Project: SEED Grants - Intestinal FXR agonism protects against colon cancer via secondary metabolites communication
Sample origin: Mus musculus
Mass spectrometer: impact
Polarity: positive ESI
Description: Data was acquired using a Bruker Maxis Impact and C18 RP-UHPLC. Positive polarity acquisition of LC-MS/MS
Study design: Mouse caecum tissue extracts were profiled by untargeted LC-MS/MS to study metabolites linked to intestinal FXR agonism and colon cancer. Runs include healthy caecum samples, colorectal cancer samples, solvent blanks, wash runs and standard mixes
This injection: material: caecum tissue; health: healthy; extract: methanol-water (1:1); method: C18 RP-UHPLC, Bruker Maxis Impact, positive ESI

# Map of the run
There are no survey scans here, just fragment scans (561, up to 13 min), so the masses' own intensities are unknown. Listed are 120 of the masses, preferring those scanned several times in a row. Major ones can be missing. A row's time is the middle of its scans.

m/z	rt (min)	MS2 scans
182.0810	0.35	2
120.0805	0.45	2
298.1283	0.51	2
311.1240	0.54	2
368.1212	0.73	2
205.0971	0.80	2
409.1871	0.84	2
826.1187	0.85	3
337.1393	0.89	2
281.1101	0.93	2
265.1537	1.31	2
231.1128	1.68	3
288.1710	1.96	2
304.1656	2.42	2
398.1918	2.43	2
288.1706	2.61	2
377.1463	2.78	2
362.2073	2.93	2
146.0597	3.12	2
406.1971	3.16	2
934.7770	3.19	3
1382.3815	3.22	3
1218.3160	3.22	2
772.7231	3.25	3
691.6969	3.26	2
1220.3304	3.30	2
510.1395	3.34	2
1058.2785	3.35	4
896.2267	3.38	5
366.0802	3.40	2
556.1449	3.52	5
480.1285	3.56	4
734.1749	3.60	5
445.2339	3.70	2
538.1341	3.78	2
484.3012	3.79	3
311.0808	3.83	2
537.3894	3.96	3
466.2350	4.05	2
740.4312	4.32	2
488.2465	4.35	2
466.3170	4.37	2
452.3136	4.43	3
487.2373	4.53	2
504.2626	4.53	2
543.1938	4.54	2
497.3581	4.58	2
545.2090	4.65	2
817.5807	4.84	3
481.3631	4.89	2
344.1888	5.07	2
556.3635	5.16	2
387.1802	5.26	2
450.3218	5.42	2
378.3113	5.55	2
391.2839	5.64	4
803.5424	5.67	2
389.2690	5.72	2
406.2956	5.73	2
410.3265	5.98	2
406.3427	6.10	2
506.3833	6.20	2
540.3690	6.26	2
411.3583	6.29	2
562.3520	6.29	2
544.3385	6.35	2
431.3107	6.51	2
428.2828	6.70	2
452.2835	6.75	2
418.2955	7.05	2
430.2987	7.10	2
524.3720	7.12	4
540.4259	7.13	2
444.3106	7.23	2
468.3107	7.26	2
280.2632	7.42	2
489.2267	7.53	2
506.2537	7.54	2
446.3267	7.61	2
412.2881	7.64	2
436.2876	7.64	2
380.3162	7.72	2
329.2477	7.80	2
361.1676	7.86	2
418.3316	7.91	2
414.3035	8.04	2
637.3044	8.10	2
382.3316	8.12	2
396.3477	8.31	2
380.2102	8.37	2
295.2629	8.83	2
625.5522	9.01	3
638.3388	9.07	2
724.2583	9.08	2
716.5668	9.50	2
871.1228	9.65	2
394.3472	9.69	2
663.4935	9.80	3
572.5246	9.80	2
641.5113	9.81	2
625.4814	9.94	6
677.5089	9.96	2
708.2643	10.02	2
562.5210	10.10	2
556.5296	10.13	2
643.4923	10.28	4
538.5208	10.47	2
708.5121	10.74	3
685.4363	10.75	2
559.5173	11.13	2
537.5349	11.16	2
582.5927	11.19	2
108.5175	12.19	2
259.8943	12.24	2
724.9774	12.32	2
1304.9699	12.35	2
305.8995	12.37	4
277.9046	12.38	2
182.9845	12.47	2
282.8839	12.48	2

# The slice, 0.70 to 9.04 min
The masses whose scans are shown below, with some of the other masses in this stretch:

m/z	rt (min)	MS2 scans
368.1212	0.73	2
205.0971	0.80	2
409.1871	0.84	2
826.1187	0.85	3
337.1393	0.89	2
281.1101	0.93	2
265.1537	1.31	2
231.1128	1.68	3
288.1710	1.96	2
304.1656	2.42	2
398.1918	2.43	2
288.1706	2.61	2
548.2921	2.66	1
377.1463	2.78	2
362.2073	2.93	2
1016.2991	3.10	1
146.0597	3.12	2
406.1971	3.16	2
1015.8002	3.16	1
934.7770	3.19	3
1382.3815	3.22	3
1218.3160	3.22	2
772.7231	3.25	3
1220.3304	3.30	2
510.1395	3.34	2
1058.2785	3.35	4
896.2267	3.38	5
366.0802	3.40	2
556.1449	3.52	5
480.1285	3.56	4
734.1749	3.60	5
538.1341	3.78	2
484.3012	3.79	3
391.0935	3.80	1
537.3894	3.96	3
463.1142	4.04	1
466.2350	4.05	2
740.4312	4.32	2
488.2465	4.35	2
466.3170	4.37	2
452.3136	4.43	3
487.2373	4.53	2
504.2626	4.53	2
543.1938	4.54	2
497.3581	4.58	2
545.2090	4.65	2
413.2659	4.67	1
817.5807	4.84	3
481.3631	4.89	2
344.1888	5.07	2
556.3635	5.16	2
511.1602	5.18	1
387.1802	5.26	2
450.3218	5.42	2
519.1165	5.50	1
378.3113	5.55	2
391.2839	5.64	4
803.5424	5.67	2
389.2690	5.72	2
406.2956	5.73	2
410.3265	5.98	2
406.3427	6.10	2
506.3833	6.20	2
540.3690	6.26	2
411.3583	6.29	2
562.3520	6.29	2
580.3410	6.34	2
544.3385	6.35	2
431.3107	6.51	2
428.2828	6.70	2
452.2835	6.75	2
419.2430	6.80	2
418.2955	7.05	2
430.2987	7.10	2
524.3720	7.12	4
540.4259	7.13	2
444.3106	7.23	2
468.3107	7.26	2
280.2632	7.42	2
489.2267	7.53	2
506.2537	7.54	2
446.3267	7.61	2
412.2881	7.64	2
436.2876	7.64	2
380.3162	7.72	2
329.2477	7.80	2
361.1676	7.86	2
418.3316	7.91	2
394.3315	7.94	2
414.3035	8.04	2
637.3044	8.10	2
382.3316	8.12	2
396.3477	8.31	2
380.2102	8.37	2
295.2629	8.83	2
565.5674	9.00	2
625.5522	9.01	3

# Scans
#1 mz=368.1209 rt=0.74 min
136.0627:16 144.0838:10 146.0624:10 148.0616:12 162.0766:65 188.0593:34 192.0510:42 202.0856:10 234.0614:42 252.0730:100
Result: Ion formula probably C14H18N5O7+. Class: Purine nucleosides.
Possible structures for C14H17N5O7 [M+H]+ (probability): O=C(O)CC(Nc1ncnc2c1ncn2C1CC(O)C(CO)O1)C(=O)O (in silico), p=0.12; not listed, p=0.88
Assigned peaks: m/z 136.0627 C7H8N2O+•; m/z 148.0616 C6H6N5+; m/z 202.0856 C12H12NO2+; m/z 252.0730 C9H10N5O4+

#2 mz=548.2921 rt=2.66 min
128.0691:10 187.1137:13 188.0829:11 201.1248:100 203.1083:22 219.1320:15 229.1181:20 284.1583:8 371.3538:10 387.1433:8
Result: The ion is C23H42N5O10+. This scan alone may not settle the call.

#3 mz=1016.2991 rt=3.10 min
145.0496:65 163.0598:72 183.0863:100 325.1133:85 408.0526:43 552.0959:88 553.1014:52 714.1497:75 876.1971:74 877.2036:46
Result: Small ions: 163.0598 C6H11O5+, 145.0496 C6H9O4+.

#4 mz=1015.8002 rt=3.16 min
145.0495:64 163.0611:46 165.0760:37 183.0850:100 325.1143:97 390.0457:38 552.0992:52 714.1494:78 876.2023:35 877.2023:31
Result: Small ions: 165.0760 C6H13O5+, 145.0495 C6H9O4+.

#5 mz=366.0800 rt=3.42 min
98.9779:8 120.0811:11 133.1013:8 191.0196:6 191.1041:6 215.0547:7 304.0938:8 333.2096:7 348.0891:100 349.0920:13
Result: Small ions: 133.1013 C10H13+, 120.0811 C8H10N+.

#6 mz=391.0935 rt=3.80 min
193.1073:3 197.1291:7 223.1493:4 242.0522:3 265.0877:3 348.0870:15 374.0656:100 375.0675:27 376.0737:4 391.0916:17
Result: Losses from the precursor: HNCO to 348.0870. Tentative formulas, best first: C16H18F3N2O4S+, score 0.23.

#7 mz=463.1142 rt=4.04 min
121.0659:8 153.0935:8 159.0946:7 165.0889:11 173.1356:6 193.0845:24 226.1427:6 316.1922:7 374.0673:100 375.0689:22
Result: Ion formula probably C22H19ClF3N4O2+.
Possible structures for C22H20ClF3N4O3 [M+H-H2O]+ (probability): O=C1CCC(C(=O)N(c2cncc(F)c2)C(C(=O)NC2CC(F)(F)C2)c2ccccc2Cl)N1, p=0.21; not listed, p=0.79
Assigned peaks: m/z 121.0659 C5H10FO2+; m/z 153.0935 C4H11F2N4+; m/z 165.0889 C8H12F3+; m/z 193.0845 C6H14ClN4O+; m/z 374.0673 C19H12ClF3N3+ (C3H7NO2 lost)

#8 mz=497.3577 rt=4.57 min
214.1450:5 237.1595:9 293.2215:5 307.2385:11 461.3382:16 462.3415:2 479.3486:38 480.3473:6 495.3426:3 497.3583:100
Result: Ion formula probably C27H49N2O6+.
Assigned peaks: m/z 237.1595 C13H21N2O2+; m/z 293.2215 C17H29N2O2+; m/z 307.2385 C18H31N2O2+; m/z 461.3382 C27H45N2O4+ (2 H2O lost); m/z 479.3486 C27H47N2O5+ (H2O lost); m/z 497.3583 C27H49N2O6+ precursor

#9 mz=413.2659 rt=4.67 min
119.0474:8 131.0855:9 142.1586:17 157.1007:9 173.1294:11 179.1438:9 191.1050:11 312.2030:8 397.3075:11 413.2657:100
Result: The ion is C24H38NaO4+. This ion alone may not settle the call.

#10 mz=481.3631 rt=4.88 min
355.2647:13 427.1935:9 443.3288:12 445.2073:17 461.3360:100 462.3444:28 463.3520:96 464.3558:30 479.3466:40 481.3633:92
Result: Losses from the precursor: H2O to 463.3520. Tentative formulas, best first: C27H49N2O5+, score 0.93. Top candidate: [M+H]+ of C27H48N2O5.

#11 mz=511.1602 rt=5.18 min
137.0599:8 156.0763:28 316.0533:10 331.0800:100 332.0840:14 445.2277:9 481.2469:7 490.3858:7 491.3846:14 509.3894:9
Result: Ion formula probably C27H27O10+.
Possible structures for C27H26O10 [M+H]+ (probability): COc1cc(CC(CO)Oc2c(OC)cc(-c3cc(=O)c4c(O)cc(O)cc4o3)cc2OC)ccc1O, p=0.07; COc1cc(-c2cc(=O)c3c(O)cc(O)cc3o2)cc(OC)c1OC(C(C)O)C(O)c1ccc(O)cc1, p=0.04; not listed, p=0.89
Assigned peaks: m/z 137.0599 C8H9O2+; m/z 331.0800 C17H15O7+

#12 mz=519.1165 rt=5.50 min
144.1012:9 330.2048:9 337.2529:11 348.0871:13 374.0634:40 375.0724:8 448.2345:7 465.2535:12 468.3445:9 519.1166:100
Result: Unknown.

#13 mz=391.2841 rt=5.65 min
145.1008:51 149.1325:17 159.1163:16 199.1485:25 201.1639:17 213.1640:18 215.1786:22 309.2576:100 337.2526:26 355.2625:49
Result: [M+H]+, C24H38O4, CC(CCC(=O)O)C1CCC2C3CCC4CC(O)CCC4(C)C3CC(=O)C12C, 12-Ketolithocholic acid [level 2].
Assigned peaks: m/z 145.1008 C11H13+; m/z 149.1325 C11H17+; m/z 159.1163 C12H15+; m/z 199.1485 C15H19+; m/z 201.1639 C15H21+; m/z 213.1640 C16H21+; m/z 215.1786 C16H23+; m/z 309.2576 C23H33+; m/z 337.2526 C24H33O+ (3 H2O lost); m/z 355.2625 C24H35O2+ (2 H2O lost)

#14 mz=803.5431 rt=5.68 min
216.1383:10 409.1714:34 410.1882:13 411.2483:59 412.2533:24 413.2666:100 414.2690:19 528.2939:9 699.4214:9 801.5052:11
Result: Elutes with scan 13, and together they fit one molecule, C24H38O4, as [M+H]+ there and [2M+Na]+ here. The ion is then C48H76NaO8+.

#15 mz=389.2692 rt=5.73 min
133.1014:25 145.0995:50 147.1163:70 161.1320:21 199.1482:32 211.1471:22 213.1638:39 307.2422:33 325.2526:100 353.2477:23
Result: Tentatively 3,12-Diketocholanic acid, CC(CCC(=O)O)C1CCC2C3CCC4CC(=O)CCC4(C)C3CC(=O)C12C (C24H36O4, [M+H]+).
Possible structures for C24H36O4 [M+H]+ (probability): 3,12-Diketocholanic acid, CC(CCC(=O)O)C1CCC2C3CCC4CC(=O)CCC4(C)C3CC(=O)C12C, p=0.69; 7,12-Dioxo-5beta-cholan-24-oic acid, CC(CCC(=O)O)C1CCC2C3C(=O)CC4CCCCC4(C)C3CC(=O)C12C, p=0.03; not listed, p=0.28
Assigned peaks: m/z 133.1014 C10H13+; m/z 147.1163 C11H15+; m/z 161.1320 C12H17+; m/z 199.1482 C15H19+; m/z 211.1471 C16H19+; m/z 213.1638 C16H21+; m/z 307.2422 C23H31+; m/z 325.2526 C23H33O+ (CH2O2 + H2O lost); m/z 353.2477 C24H33O2+ (2 H2O lost)

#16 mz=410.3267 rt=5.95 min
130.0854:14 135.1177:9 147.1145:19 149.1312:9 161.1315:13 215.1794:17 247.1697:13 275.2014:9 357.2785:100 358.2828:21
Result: The ion is C24H44NO4+. This scan alone may not settle the call.
Possible structures for C24H40O4 [M+NH4]+ (probability): Deoxycholic acid, CC(CCC(=O)O)C1CCC2C3CCC4CC(O)CCC4(C)C3CC(O)C12C, p=0.10; Hyodeoxycholic acid, CC(CCC(=O)O)C1CCC2C3CC(O)C4CC(O)CCC4(C)C3CCC12C, p=0.04; 3beta,4beta-Dihydroxy-5beta-cholan-24-oic acid, CC(CCC(=O)O)C1CCC2C3CCC4C(O)C(O)CCC4(C)C3CCC12C, p=0.04; ChenoDeoxyCholic acid, CC(CCC(=O)O)C1CCC2C3C(O)CC4CC(O)CCC4(C)C3CCC12C, p=0.03; not listed, p=0.79
Assigned peaks: m/z 135.1177 C10H15+; m/z 161.1315 C12H17+; m/z 215.1794 C16H23+; m/z 357.2785 C24H37O2+ (2 H2O + NH3 lost)

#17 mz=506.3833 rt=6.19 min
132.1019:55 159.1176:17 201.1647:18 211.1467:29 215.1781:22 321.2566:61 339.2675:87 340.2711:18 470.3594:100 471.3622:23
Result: The ion is C30H52NO5+. This scan alone may not settle the call.

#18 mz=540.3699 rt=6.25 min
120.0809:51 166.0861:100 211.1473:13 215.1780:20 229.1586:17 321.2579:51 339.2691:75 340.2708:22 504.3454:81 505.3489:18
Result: Likely Phe-DCA, CC(CCC(=O)NC(Cc1ccccc1)C(=O)O)C1CCC2C3CCC4CC(O)CCC4(C)C3CC(O)C12C (C33H49NO5, [M+H]+).
Possible structures for C33H49NO5 [M+H]+ (probability): Phe-DCA, CC(CCC(=O)NC(Cc1ccccc1)C(=O)O)C1CCC2C3CCC4CC(O)CCC4(C)C3CC(O)C12C, p=0.72; Phenylalanine conjugated chenodeoxycholic acid, CC(CCC(=O)NC(Cc1ccccc1)C(=O)O)C1CCC2C3C(O)CC4CC(O)CCC4(C)C3CCC12C, p=0.04; not listed, p=0.24
Assigned peaks: m/z 120.0809 C8H10N+ phenylalanine immonium; m/z 166.0861 C9H12NO2+ (*NC(Cc1ccccc1)C(=O)O); m/z 211.1473 C16H19+; m/z 229.1586 C16H21O+; m/z 321.2579 C24H33+; m/z 339.2691 C24H35O+; m/z 504.3454 C33H46NO3+ (2 H2O lost)

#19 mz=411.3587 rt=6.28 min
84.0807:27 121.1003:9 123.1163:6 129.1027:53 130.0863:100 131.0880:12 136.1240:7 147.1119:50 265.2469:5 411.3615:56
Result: Small ions: 130.0863 C6H12NO2+, 129.1027 C6H13N2O+, 123.1163 C9H15+, 84.0807 C5H10N+.

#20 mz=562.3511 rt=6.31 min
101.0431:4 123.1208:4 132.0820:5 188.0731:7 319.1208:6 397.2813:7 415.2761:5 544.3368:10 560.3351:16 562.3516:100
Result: Appears at about the same time as scan 18, and the two masses fit one molecule, C33H49NO5, as [M+H]+ there and [M+Na]+ here. That would make the ion C33H49NNaO5+.

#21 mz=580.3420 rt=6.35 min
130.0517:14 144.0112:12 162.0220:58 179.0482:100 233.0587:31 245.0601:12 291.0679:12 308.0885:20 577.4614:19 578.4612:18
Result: Tentatively CC(C)=CCCC(C)=CCCC(C)=CCCC(C)=CCNC(CCC(=O)NC(CS)C(=O)NCC(=O)O)C(=O)O or a related isomer (C30H49N3O6S, [M+H]+).
Possible structures for C30H49N3O6S [M+H]+ (probability): CC(C)=CCCC(C)=CCCC(C)=CCCC(C)=CCNC(CCC(=O)NC(CS)C(=O)NCC(=O)O)C(=O)O, p=0.40; CC(C)=CCCC(C)=CCCC(C)=CCCC(C)=CCSCC(NC(=O)CCC(N)C(=O)O)C(=O)NCC(=O)O, p=0.20; not listed, p=0.40
Assigned peaks: m/z 130.0517 C8H6N2+•; m/z 144.0112 C5H6NO2S+; m/z 162.0220 C5H8NO3S+; m/z 245.0601 C17H9O2+; m/z 291.0679 C15H15O4S+

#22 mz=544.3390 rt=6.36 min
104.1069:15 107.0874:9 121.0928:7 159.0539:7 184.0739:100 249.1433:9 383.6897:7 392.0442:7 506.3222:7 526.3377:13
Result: Ion C28H51NO7P+, likely [M+H]+ of C28H50NO7P; structure open. Class: Glycerophospholipids.
Assigned peaks: m/z 104.1069 C5H14NO+; m/z 184.0739 C5H15NO4P+; m/z 506.3222 C25H49NO7P+ (C3H2 lost)

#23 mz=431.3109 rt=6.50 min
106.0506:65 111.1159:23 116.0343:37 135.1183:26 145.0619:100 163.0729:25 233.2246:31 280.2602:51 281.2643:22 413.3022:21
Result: The ion is C22H43N2O6+. This scan alone may not settle the call.

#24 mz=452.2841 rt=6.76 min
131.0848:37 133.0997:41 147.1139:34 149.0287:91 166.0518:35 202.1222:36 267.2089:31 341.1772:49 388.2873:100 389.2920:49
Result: Ion formula probably C25H42NO4S+. This scan alone may not settle the call.

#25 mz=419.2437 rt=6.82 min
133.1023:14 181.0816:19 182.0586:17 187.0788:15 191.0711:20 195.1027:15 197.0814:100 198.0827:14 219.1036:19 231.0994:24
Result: The ion is C24H35O6+. This scan alone may not settle the call.

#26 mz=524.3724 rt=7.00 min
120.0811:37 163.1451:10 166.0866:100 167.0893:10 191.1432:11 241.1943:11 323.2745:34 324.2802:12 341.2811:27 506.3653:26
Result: Tentatively phenylalaninolithocholic acid, CC(CCC(=O)NC(Cc1ccccc1)C(=O)O)C1CCC2C3CCC4CC(O)CCC4(C)C3CCC12C or a related isomer (C33H49NO4, [M+H]+). This scan alone may not settle the call.
Possible structures for C33H49NO4 [M+H]+ (probability): phenylalaninolithocholic acid, CC(CCC(=O)NC(Cc1ccccc1)C(=O)O)C1CCC2C3CCC4CC(O)CCC4(C)C3CCC12C, p=0.26; COC(=O)C(NC(=O)CCC(C)C1CCC2C3CCC4CC(O)CCC4(C)C3CCC12C)c1ccccc1, p=0.03; not listed, p=0.71
Assigned peaks: m/z 120.0811 C8H10N+; m/z 166.0866 C9H12NO2+; m/z 191.1432 C13H19O+; m/z 241.1943 C18H25+

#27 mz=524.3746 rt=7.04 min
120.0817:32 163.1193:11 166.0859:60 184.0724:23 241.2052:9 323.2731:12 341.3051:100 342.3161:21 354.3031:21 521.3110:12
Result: Tentatively phenylalaninolithocholic acid, CC(CCC(=O)NC(Cc1ccccc1)C(=O)O)C1CCC2C3CCC4CC(O)CCC4(C)C3CCC12C or a related isomer (C33H49NO4, [M+H]+). This scan alone may not settle the call.
Possible structures for C33H49NO4 [M+H]+ (probability): phenylalaninolithocholic acid, CC(CCC(=O)NC(Cc1ccccc1)C(=O)O)C1CCC2C3CCC4CC(O)CCC4(C)C3CCC12C, p=0.26; COC(=O)C(NC(=O)CCC(C)C1CCC2C3CCC4CC(O)CCC4(C)C3CCC12C)c1ccccc1, p=0.03; not listed, p=0.71
Assigned peaks: m/z 166.0859 C9H12NO2+; m/z 323.2731 C24H35+; m/z 341.3051 C21H41O3+; m/z 342.3161 C24H40N+

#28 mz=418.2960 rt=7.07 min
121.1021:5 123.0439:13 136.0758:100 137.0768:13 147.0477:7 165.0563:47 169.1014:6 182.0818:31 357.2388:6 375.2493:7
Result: Tentatively the lipid FA 16:1 amide of tyrosine (C25H39NO4, [M+H]+).
Assigned peaks: m/z 121.1021 C9H13+; m/z 123.0439 C7H7O2+; m/z 136.0758 C8H10NO+; m/z 165.0563 C12H7N+•; m/z 169.1014 C13H13+; m/z 182.0818 C9H12NO3+

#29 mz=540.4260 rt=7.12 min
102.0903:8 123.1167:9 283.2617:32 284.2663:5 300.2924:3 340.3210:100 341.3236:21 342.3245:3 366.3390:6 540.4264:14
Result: Ion C31H58NO6+, likely [M+H]+ of C31H57NO6; structure open.
Possible structures for C31H57NO6 [M+H]+ (probability): CCCCCCCCCCCCCCCC(=O)OCCN1C(C)(C)CC(OC(=O)CCC(=O)O)CC1(C)C (in silico), p=0.23; not listed, p=0.77
Assigned peaks: m/z 102.0903 C5H12NO+; m/z 123.1167 C9H15+; m/z 340.3210 C21H42NO2+; m/z 540.4264 C31H58NO6+ precursor

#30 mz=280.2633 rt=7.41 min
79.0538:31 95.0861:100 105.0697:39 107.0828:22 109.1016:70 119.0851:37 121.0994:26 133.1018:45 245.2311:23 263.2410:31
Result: Tentatively the lipid FA 18:2 amide (C18H33NO, [M+H]+).
Assigned peaks: m/z 79.0538 C6H7+; m/z 95.0861 C7H11+; m/z 105.0697 C8H9+; m/z 109.1016 C8H13+; m/z 119.0851 C9H11+; m/z 133.1018 C10H13+

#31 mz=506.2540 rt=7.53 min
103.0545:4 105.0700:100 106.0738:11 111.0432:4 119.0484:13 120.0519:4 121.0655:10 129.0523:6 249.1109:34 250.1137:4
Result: Tentatively Cc1ccc(C2OCC(C3OC(c4ccc(C)cc4)OC4COC(c5ccc(C)cc5)OC43)O2)cc1 or a related isomer (C30H32O6, [M+NH4]+).
Possible structures for C30H32O6 [M+NH4]+ (probability): Cc1ccc(C2OCC(C3OC(c4ccc(C)cc4)OC4COC(c5ccc(C)cc5)OC43)O2)cc1, p=0.19; not listed, p=0.81
Assigned peaks: m/z 105.0700 C8H9+; m/z 111.0432 C6H7O2+; m/z 119.0484 C8H7O+; m/z 121.0655 C8H9O+; m/z 249.1109 C14H17O4+

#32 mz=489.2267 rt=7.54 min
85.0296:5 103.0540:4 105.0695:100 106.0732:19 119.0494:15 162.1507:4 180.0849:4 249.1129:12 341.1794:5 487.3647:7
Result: Elutes with scan 31, and the two masses fit one molecule, C30H32O6, as [M+NH4]+ there and [M+H]+ here. The ion is then C30H33O6+.
Assigned peaks: m/z 103.0540 C8H7+; m/z 105.0695 C8H9+; m/z 119.0494 C8H7O+

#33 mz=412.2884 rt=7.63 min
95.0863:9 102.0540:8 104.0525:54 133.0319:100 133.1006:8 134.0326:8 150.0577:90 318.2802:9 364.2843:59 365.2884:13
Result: Tentatively the lipid FA 18:2 amide of methionine (C23H41NO3S, [M+H]+).
Assigned peaks: m/z 95.0863 C7H11+; m/z 102.0540 C4H8NO2+; m/z 104.0525 C4H10NS+; m/z 133.0319 C5H9O2S+; m/z 133.1006 C10H13+; m/z 150.0577 C5H12NO2S+; m/z 364.2843 C22H38NO3+ (CH4S lost)

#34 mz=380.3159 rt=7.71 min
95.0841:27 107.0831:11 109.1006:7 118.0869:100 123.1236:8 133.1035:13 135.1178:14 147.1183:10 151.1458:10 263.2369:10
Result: Tentatively the lipid FA 18:2 amide of valine (C23H41NO3, [M+H]+).
Assigned peaks: m/z 109.1006 C8H13+; m/z 118.0869 C5H12NO2+; m/z 263.2369 C18H31O+

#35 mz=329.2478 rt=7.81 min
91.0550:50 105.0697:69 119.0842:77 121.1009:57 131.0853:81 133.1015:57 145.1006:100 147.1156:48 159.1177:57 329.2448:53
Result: Small ions: 145.1006 C11H13+, 133.1015 C10H13+, 131.0853 C10H11+, 121.1009 C9H13+, 105.0697 C8H9+.

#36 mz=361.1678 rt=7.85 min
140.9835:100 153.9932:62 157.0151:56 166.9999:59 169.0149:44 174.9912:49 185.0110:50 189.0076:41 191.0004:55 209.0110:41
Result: Reads as metal adduct ion.

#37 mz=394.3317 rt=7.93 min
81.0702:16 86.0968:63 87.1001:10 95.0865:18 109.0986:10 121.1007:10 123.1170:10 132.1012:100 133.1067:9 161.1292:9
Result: Tentatively the lipid FA 18:2 amide of leucine (C24H43NO3, [M+H]+).
Assigned peaks: m/z 81.0702 C6H9+; m/z 86.0968 C5H12N+; m/z 121.1007 C9H13+; m/z 123.1170 C9H15+; m/z 132.1012 C6H14NO2+

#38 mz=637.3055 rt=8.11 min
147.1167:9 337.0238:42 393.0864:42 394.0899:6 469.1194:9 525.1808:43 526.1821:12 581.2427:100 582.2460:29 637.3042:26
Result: Ion formula probably C33H51O8P2+.
Possible structures for C33H50O8P2 [M+H]+ (probability): CC(C)(C)c1ccc(OP2(=O)OCC3(CO2)COP(=O)(Oc2ccc(C(C)(C)C)cc2C(C)(C)C)OC3)c(C(C)(C)C)c1, p=0.47; not listed, p=0.53
Assigned peaks: m/z 147.1167 C11H15+; m/z 337.0238 C11H15O8P2+; m/z 393.0864 C15H23O8P2+; m/z 525.1808 C25H35O8P2+; m/z 581.2427 C29H43O8P2+ (C4H8 lost); m/z 637.3042 C33H51O8P2+ precursor

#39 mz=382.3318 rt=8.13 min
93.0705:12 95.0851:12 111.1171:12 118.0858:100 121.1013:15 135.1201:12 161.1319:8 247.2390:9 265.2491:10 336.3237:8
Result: Tentatively the lipid FA 18:1 amide of norvaline (C23H43NO3, [M+H]+).
Assigned peaks: m/z 93.0705 C7H9+; m/z 95.0851 C7H11+; m/z 111.1171 C8H15+; m/z 118.0858 C5H12NO2+; m/z 121.1013 C9H13+; m/z 161.1319 C12H17+

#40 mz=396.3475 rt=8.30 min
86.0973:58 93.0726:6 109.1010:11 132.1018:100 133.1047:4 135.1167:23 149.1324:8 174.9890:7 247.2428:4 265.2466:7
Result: Probably FA 18:1 amide of leucine, C24H45NO3, as [M+H]+. This scan alone may not settle the call.
Assigned peaks: m/z 86.0973 C5H12N+; m/z 109.1010 C8H13+; m/z 132.1018 C6H14NO2+; m/z 135.1167 C10H15+; m/z 149.1324 C11H17+; m/z 247.2428 C18H31+

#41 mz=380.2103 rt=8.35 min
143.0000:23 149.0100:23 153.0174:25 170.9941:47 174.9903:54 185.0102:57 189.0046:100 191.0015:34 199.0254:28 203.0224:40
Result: Reads as metal adduct ion.

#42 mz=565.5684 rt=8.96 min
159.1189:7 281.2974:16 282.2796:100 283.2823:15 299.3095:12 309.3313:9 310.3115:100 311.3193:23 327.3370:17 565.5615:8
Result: The ion is C36H73N2O2+. This scan alone may not settle the call.

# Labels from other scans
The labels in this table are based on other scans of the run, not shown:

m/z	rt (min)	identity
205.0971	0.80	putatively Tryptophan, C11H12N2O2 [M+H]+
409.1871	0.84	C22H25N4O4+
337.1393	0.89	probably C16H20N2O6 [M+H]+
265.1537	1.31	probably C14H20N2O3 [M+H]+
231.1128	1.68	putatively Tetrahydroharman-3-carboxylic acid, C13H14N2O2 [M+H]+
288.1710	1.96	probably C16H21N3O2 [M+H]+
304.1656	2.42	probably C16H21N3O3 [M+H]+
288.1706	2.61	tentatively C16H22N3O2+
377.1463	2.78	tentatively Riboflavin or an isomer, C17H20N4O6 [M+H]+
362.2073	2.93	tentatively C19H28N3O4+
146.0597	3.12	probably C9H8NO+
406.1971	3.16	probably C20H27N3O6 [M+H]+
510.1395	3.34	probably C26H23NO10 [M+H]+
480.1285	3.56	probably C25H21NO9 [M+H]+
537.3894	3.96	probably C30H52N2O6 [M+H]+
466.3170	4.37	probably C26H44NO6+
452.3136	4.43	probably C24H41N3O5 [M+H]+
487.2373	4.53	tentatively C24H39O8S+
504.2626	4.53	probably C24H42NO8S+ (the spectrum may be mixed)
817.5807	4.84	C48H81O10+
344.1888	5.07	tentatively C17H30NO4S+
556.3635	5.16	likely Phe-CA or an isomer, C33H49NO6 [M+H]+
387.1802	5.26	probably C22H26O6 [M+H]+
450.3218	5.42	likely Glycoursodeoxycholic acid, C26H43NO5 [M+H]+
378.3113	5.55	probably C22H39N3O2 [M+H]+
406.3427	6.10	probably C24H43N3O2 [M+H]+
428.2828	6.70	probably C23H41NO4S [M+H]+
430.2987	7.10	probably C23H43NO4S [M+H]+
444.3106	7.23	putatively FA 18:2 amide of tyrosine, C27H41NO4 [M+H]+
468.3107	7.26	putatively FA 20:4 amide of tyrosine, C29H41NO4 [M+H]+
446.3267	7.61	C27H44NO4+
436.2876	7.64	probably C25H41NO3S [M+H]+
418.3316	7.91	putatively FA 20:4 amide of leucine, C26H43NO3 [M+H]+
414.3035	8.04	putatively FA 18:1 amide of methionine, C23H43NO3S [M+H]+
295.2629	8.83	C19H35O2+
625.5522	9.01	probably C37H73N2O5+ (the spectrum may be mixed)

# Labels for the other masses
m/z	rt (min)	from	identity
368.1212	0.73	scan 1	tentatively C14H18N5O7+
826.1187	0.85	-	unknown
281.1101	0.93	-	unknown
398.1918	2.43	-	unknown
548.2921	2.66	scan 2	probably C23H42N5O10+
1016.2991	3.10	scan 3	unknown
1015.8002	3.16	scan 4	unknown
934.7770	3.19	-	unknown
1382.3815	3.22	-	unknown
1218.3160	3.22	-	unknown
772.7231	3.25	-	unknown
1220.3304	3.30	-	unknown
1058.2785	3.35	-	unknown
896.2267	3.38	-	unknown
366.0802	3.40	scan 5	unknown
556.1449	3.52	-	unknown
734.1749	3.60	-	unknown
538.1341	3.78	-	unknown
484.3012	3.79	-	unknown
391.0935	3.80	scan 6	unknown
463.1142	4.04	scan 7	tentatively C22H19ClF3N4O2+
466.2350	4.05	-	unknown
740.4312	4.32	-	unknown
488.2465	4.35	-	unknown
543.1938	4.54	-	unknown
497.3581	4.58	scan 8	tentatively C27H49N2O6+
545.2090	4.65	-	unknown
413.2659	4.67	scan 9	probably C24H38NaO4+
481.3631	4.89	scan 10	unknown
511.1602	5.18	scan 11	tentatively C27H27O10+
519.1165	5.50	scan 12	unknown
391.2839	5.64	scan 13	putatively 12-Ketolithocholic acid, C24H38O4 [M+H]+
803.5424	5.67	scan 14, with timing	probably [2M+Na]+ of the molecule that gives 391.2839 (putatively 12-Ketolithocholic acid)
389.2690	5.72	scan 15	tentatively 3,12-Diketocholanic acid, C24H36O4 [M+H]+
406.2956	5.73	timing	probably [M+NH4]+ of the molecule that gives 389.2690 (tentatively 3,12-Diketocholanic acid)
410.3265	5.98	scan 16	probably C24H44NO4+
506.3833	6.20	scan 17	probably C30H52NO5+
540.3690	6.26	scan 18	likely Phe-DCA, C33H49NO5 [M+H]+
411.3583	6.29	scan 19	unknown
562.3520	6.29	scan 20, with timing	probably [M+Na]+ of the molecule that gives 540.3690 (likely Phe-DCA)
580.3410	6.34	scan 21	tentatively CC(C)=CCCC(C)=CCCC(C)=CCCC(C)=CCNC(CCC(=O)NC(CS)C(=O)NCC(=O)O)C(=O)O or an isomer, C30H49N3O6S [M+H]+
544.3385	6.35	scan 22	probably C28H50NO7P [M+H]+
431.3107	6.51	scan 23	probably C22H43N2O6+
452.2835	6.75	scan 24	tentatively C25H42NO4S+
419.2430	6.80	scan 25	probably C24H35O6+
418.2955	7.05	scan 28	tentatively FA 16:1 amide of tyrosine, C25H39NO4 [M+H]+
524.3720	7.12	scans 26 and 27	tentatively phenylalaninolithocholic acid or an isomer, C33H49NO4 [M+H]+
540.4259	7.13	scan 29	probably C31H57NO6 [M+H]+
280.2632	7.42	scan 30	tentatively FA 18:2 amide, C18H33NO [M+H]+
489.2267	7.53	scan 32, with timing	probably [M+H]+ of the molecule that gives 506.2537 (C30H32O6), usually a lab contaminant
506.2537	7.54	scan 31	tentatively Cc1ccc(C2OCC(C3OC(c4ccc(C)cc4)OC4COC(c5ccc(C)cc5)OC43)O2)cc1 or an isomer, C30H32O6 [M+NH4]+, usually a lab contaminant
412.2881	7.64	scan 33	tentatively FA 18:2 amide of methionine, C23H41NO3S [M+H]+
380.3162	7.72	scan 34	tentatively FA 18:2 amide of valine, C23H41NO3 [M+H]+
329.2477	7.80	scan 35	unknown
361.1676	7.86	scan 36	probably a metal adduct ion
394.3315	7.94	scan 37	tentatively FA 18:2 amide of leucine, C24H43NO3 [M+H]+
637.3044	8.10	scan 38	tentatively C33H51O8P2+
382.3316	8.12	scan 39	tentatively FA 18:1 amide of norvaline, C23H43NO3 [M+H]+
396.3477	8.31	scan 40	likely FA 18:1 amide of leucine, C24H45NO3 [M+H]+
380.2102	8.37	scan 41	probably a metal adduct ion
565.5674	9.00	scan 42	probably C36H73N2O2+

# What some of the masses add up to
- At 5.64 min, 2 masses probably come from one molecule, putatively 12-Ketolithocholic acid (C24H38O4): 391.2839 [M+H]+ and 803.5424 [2M+Na]+.
- At 5.72 min, 2 masses probably come from one molecule, tentatively 3,12-Diketocholanic acid (C24H36O4): 389.2690 [M+H]+ and 406.2956 [M+NH4]+.
- At 6.26 min, 2 masses probably come from one molecule, likely Phe-DCA (C33H49NO5): 540.3690 [M+H]+ and 562.3520 [M+Na]+.
- At 7.54 min, 2 masses probably come from one molecule, tentatively Cc1ccc(C2OCC(C3OC(c4ccc(C)cc4)OC4COC(c5ccc(C)cc5)OC43)O2)cc1 or an isomer (C30H32O6), usually a lab contaminant: 506.2537 [M+NH4]+ and 489.2267 [M+H]+.